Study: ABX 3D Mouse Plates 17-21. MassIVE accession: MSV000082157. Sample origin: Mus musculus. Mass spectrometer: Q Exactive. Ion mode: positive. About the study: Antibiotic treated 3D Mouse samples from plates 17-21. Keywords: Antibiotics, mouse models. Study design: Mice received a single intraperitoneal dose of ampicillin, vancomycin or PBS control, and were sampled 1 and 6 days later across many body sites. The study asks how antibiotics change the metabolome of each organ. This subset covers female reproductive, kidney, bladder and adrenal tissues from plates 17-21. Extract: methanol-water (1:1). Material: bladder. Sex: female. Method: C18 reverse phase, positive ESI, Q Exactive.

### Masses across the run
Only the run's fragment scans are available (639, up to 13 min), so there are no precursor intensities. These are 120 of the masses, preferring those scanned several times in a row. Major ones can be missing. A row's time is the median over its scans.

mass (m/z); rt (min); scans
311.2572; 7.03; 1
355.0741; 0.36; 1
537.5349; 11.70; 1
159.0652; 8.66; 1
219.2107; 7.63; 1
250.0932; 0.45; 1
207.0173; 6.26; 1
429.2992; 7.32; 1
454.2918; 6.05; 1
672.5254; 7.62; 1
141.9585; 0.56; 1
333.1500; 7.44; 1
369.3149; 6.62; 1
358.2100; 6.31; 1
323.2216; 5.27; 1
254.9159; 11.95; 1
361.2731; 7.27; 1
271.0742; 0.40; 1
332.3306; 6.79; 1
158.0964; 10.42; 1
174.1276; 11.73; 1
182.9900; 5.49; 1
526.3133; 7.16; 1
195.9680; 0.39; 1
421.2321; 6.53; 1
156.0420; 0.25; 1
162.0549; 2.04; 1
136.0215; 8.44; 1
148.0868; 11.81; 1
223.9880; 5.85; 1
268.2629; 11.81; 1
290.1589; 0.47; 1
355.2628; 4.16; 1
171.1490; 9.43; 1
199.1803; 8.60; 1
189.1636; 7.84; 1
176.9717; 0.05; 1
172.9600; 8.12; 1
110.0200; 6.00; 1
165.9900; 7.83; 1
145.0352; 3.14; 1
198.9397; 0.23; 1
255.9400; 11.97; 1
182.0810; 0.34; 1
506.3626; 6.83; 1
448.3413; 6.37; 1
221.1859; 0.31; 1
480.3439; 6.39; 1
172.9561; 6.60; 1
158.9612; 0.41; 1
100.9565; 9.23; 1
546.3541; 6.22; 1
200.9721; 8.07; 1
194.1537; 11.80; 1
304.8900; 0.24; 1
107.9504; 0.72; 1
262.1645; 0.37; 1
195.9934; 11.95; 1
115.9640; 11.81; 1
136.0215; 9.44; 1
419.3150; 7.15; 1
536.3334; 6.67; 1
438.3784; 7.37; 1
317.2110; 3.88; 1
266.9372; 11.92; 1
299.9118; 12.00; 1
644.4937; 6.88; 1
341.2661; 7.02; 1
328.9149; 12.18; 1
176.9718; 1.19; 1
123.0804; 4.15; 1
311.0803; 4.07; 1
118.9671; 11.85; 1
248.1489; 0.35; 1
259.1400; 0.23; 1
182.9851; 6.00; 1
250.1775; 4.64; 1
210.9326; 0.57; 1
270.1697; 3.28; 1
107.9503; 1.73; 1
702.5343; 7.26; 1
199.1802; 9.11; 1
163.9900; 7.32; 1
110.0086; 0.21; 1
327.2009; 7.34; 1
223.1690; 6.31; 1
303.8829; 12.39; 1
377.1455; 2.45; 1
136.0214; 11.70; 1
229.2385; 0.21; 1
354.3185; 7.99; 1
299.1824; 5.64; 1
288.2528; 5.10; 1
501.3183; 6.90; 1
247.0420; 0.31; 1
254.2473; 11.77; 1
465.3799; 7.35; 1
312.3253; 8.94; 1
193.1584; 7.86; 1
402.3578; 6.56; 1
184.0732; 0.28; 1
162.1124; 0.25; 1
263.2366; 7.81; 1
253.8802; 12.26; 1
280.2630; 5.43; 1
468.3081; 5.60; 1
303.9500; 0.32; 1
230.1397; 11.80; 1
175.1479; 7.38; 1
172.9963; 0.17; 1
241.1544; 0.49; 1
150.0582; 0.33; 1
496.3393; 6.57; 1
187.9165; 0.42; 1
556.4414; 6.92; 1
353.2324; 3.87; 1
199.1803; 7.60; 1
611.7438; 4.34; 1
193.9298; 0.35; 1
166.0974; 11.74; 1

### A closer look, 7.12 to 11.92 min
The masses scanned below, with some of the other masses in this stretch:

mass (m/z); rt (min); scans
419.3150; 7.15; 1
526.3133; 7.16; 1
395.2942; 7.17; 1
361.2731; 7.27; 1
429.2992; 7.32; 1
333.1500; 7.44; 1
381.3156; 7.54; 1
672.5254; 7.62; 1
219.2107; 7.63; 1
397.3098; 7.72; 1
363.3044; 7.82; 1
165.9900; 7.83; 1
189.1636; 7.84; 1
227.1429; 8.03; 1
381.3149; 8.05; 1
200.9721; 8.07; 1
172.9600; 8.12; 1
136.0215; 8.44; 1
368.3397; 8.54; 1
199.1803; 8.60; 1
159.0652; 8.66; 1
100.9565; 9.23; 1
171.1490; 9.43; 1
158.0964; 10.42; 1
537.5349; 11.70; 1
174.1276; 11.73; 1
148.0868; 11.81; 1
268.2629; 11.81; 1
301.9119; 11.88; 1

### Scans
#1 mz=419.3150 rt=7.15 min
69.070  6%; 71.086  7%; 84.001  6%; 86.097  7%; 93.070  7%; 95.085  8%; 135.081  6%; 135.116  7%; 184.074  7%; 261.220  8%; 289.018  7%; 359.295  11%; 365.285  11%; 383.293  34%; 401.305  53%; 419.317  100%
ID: Precursor ion composition C26H43O4+; no structure assigned.
Peak formulas, by exact mass: 69.070 = C5H9+; 71.086 = C5H11+; 93.070 = C7H9+; 95.085 = C7H11+; 135.081 = C9H11O+; 135.116 = C10H15+; 261.220 = C18H29O+; 359.295 = C24H39O2+ loss of C2H4O2; 383.293 = C26H39O2+ loss of 2 H2O; 401.305 = C26H41O3+ loss of H2O; 419.317 = C26H43O4+ precursor

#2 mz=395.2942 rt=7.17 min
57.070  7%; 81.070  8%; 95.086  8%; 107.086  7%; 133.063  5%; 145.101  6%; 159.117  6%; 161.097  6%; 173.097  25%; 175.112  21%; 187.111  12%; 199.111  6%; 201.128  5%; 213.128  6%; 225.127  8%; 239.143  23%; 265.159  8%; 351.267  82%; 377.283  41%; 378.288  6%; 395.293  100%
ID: Composition C27H39O2+; not identified further. Estimated probability 1.00.
Peak formulas, by exact mass: 57.070 = C4H9+; 81.070 = C6H9+; 95.086 = C7H11+; 107.086 = C8H11+; 145.101 = C11H13+; 159.117 = C12H15+; 161.097 = C11H13O+; 173.097 = C12H13O+; 175.112 = C12H15O+; 187.111 = C13H15O+; 199.111 = C14H15O+; 201.128 = C14H17O+; 213.128 = C15H17O+; 225.127 = C16H17O+; 239.143 = C17H19O+; 265.159 = C19H21O+; 351.267 = C25H35O+ loss of C2H4O; 377.283 = C27H37O+ loss of H2O; 395.293 = C27H39O2+ precursor
Candidates for C27H42O4 [M+H-2H2O]+, with the chance of each: 0.07 CC(C)CCCC(C)C1CCC2(O)C3=CC(=O)C4(O)CC(O)CCC4(C)C3=CCC12C (in silico); 0.03 CC(C)CCCC(C)C1C=CC2C3=CC(=O)C4(O)CC(O)CCC4(C)C3(O)CCC21C (in silico); 0.90 something else

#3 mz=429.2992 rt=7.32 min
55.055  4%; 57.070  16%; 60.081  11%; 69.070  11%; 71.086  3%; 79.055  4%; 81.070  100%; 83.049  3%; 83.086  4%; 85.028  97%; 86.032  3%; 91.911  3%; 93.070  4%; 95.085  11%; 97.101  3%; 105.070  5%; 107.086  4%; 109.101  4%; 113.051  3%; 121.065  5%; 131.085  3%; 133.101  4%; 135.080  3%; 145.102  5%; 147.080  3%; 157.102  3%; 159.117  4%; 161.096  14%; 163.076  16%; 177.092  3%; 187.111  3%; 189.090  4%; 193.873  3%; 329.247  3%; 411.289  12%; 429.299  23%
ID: Composition C27H41O4+; not identified further. Estimated probability 0.98.
Peak formulas, by exact mass: 57.070 = C4H9+; 69.070 = C5H9+; 81.070 = C6H9+; 85.028 = C4H5O2+; 93.070 = C7H9+; 95.085 = C7H11+; 105.070 = C8H9+; 107.086 = C8H11+; 109.101 = C8H13+; 121.065 = C8H9O+; 145.102 = C11H13+; 161.096 = C11H13O+; 163.076 = C10H11O2+; 411.289 = C27H39O3+ loss of H2O; 429.299 = C27H41O4+ precursor

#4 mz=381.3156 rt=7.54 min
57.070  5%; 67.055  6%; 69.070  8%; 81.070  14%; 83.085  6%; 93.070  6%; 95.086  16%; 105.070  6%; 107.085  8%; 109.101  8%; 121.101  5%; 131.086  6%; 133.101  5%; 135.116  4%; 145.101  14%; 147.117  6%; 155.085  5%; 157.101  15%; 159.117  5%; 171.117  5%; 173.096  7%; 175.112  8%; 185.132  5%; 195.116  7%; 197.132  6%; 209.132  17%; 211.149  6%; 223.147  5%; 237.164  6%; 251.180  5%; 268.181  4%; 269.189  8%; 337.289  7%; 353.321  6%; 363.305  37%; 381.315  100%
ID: Composition C27H41O+; not identified further. Estimated probability 1.00. Class: Steroids and steroid derivatives.
Peak formulas, by exact mass: 57.070 = C4H9+; 67.055 = C5H7+; 69.070 = C5H9+; 81.070 = C6H9+; 83.085 = C6H11+; 93.070 = C7H9+; 95.086 = C7H11+; 105.070 = C8H9+; 107.085 = C8H11+; 109.101 = C8H13+; 121.101 = C9H13+; 131.086 = C10H11+; 133.101 = C10H13+; 135.116 = C10H15+; 145.101 = C11H13+; 147.117 = C11H15+; 155.085 = C12H11+; 157.101 = C12H13+; 159.117 = C12H15+; 171.117 = C13H15+; 173.096 = C12H13O+; 175.112 = C12H15O+; 185.132 = C14H17+; 195.116 = C15H15+; 197.132 = C15H17+; 209.132 = C16H17+; 211.149 = C16H19+; 223.147 = C17H19+; 237.164 = C18H21+; 251.180 = C19H23+; 268.181 = C19H24O+•; 337.289 = C25H37+ loss of C2H4O; 363.305 = C27H39+ loss of H2O; 381.315 = C27H41O+ precursor
Candidates for C27H44O3 [M+H-2H2O]+, with the chance of each: 0.06 1alpha,25-Dihydroxy-previtamin D3, CC1=C(C=CC2=CCCC3(C)C2CCC3C(C)CCCC(C)(C)O)CC(O)CC1O; 0.05 CC(CCCC(C)(C)O)C1CCC2C3=CC=C4CC(O)CC(O)C4(C)C3CCC21C; 0.89 something else

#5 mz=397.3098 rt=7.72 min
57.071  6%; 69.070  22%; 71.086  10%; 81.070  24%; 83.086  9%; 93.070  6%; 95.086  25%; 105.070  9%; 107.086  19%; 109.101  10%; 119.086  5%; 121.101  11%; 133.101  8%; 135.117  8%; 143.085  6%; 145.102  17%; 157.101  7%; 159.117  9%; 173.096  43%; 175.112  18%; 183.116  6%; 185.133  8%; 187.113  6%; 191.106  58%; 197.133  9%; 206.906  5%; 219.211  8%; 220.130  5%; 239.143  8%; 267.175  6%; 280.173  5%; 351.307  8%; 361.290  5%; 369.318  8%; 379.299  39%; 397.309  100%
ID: Composition C27H41O2+; not identified further. Estimated probability 1.00. Class: Steroids and steroid derivatives.
Peak formulas, by exact mass: 57.071 = C4H9+; 69.070 = C5H9+; 71.086 = C5H11+; 81.070 = C6H9+; 83.086 = C6H11+; 93.070 = C7H9+; 95.086 = C7H11+; 105.070 = C8H9+; 107.086 = C8H11+; 109.101 = C8H13+; 119.086 = C9H11+; 121.101 = C9H13+; 133.101 = C10H13+; 135.117 = C10H15+; 143.085 = C11H11+; 145.102 = C11H13+; 157.101 = C12H13+; 159.117 = C12H15+; 173.096 = C12H13O+; 175.112 = C12H15O+; 183.116 = C14H15+; 191.106 = C12H15O2+; 197.133 = C15H17+; 219.211 = C16H27+; 239.143 = C17H19O+; 379.299 = C27H39O+ loss of H2O; 397.309 = C27H41O2+ precursor

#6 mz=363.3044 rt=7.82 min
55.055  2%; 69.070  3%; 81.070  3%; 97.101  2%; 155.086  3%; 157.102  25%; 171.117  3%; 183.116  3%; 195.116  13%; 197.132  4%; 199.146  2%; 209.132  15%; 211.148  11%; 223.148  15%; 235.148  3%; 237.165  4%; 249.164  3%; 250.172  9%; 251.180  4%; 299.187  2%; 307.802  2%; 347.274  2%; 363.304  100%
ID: Composition C27H39+; not identified further. Estimated probability 0.91.
Peak formulas, by exact mass: 55.055 = C4H7+; 69.070 = C5H9+; 81.070 = C6H9+; 97.101 = C7H13+; 155.086 = C12H11+; 157.102 = C12H13+; 171.117 = C13H15+; 183.116 = C14H15+; 195.116 = C15H15+; 197.132 = C15H17+; 209.132 = C16H17+; 211.148 = C16H19+; 223.148 = C17H19+; 235.148 = C18H19+; 249.164 = C19H21+; 250.172 = C19H22+•; 251.180 = C19H23+; 347.274 = C26H35+ loss of CH4; 363.304 = C27H39+ precursor

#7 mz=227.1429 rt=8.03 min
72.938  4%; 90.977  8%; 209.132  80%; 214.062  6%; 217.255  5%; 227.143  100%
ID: Ion C16H19O+, likely [M+H]+ of C16H18O; structure open. Estimated probability 0.90.
Peak formulas, by exact mass: 209.132 = C16H17+ loss of H2O; 227.143 = C16H19O+ precursor
Candidates for C16H18O [M+H]+, with the chance of each: 0.12 OC12C3CCC(C3)C1C1CC2c2ccccc21; 0.03 CC1(C)OC(C)(C)c2cccc3cccc1c23; 0.85 something else

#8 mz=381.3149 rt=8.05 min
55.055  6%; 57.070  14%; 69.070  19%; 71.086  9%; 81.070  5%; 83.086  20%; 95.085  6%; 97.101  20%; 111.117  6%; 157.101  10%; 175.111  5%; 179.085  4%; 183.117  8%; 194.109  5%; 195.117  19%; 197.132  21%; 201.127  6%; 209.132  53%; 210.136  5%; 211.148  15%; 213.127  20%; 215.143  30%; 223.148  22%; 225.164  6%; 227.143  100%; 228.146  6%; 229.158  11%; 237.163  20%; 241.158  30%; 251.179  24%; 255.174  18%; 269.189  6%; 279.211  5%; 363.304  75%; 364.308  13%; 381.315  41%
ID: Composition C27H41O+; not identified further. Estimated probability 0.99.
Peak formulas, by exact mass: 55.055 = C4H7+; 57.070 = C4H9+; 69.070 = C5H9+; 71.086 = C5H11+; 81.070 = C6H9+; 83.086 = C6H11+; 95.085 = C7H11+; 97.101 = C7H13+; 111.117 = C8H15+; 157.101 = C12H13+; 175.111 = C12H15O+; 183.117 = C14H15+; 195.117 = C15H15+; 197.132 = C15H17+; 201.127 = C14H17O+; 209.132 = C16H17+; 211.148 = C16H19+; 213.127 = C15H17O+; 215.143 = C15H19O+; 223.148 = C17H19+; 225.164 = C17H21+; 227.143 = C16H19O+; 229.158 = C16H21O+; 237.163 = C18H21+; 241.158 = C17H21O+; 251.179 = C19H23+; 255.174 = C18H23O+; 269.189 = C19H25O+; 279.211 = C21H27+; 363.304 = C27H39+ loss of H2O; 381.315 = C27H41O+ precursor

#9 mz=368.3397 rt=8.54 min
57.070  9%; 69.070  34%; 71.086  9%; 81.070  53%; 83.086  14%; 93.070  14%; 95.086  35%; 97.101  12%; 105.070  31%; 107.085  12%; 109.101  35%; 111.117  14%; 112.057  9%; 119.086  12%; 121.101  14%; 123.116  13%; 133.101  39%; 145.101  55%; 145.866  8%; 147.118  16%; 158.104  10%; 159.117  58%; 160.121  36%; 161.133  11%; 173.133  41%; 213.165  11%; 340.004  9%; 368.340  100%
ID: Small ions: 145.101 C11H13+, 133.101 C10H13+, 123.116 C9H15+, 121.101 C9H13+, 119.086 C9H11+, 111.117 C8H15+, 109.101 C8H13+, 107.085 C8H11+, 105.070 C8H9+, 97.101 C7H13+, 95.086 C7H11+, 93.070 C7H9+, 83.086 C6H11+, 81.070 C6H9+, 71.086 C5H11+, 69.070 C5H9+. No formula scored well. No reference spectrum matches.

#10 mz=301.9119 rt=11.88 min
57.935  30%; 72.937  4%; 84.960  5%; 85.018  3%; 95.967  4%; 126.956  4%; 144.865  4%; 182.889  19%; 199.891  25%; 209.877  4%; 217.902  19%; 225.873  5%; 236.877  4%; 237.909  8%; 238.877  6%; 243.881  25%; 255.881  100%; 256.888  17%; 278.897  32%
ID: Likely inorganic or metal-containing ion. Estimated probability 0.80.

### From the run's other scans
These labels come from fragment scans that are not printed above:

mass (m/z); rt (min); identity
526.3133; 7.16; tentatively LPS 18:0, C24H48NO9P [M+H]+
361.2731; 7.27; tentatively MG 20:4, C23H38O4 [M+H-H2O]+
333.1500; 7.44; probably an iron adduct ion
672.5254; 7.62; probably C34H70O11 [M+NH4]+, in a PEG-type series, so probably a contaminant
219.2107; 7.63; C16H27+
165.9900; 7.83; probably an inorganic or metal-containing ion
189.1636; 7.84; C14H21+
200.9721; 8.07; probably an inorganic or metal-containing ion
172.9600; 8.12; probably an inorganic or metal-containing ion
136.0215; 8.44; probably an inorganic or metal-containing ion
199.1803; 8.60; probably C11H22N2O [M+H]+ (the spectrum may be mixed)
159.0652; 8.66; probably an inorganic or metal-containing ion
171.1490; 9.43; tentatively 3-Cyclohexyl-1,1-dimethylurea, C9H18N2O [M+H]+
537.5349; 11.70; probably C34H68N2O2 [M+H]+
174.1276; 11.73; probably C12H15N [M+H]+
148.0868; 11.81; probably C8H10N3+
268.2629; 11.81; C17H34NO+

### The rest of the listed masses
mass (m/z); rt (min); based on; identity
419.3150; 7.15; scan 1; C26H43O4+
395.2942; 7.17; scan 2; C27H39O2+
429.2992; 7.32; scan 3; C27H41O4+
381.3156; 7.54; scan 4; C27H41O+
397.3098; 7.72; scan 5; C27H41O2+
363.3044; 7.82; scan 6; C27H39+
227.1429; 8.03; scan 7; probably C16H18O [M+H]+
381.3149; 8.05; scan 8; C27H41O+
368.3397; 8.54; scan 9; no label
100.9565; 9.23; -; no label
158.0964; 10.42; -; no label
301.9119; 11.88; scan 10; probably an inorganic or metal-containing ion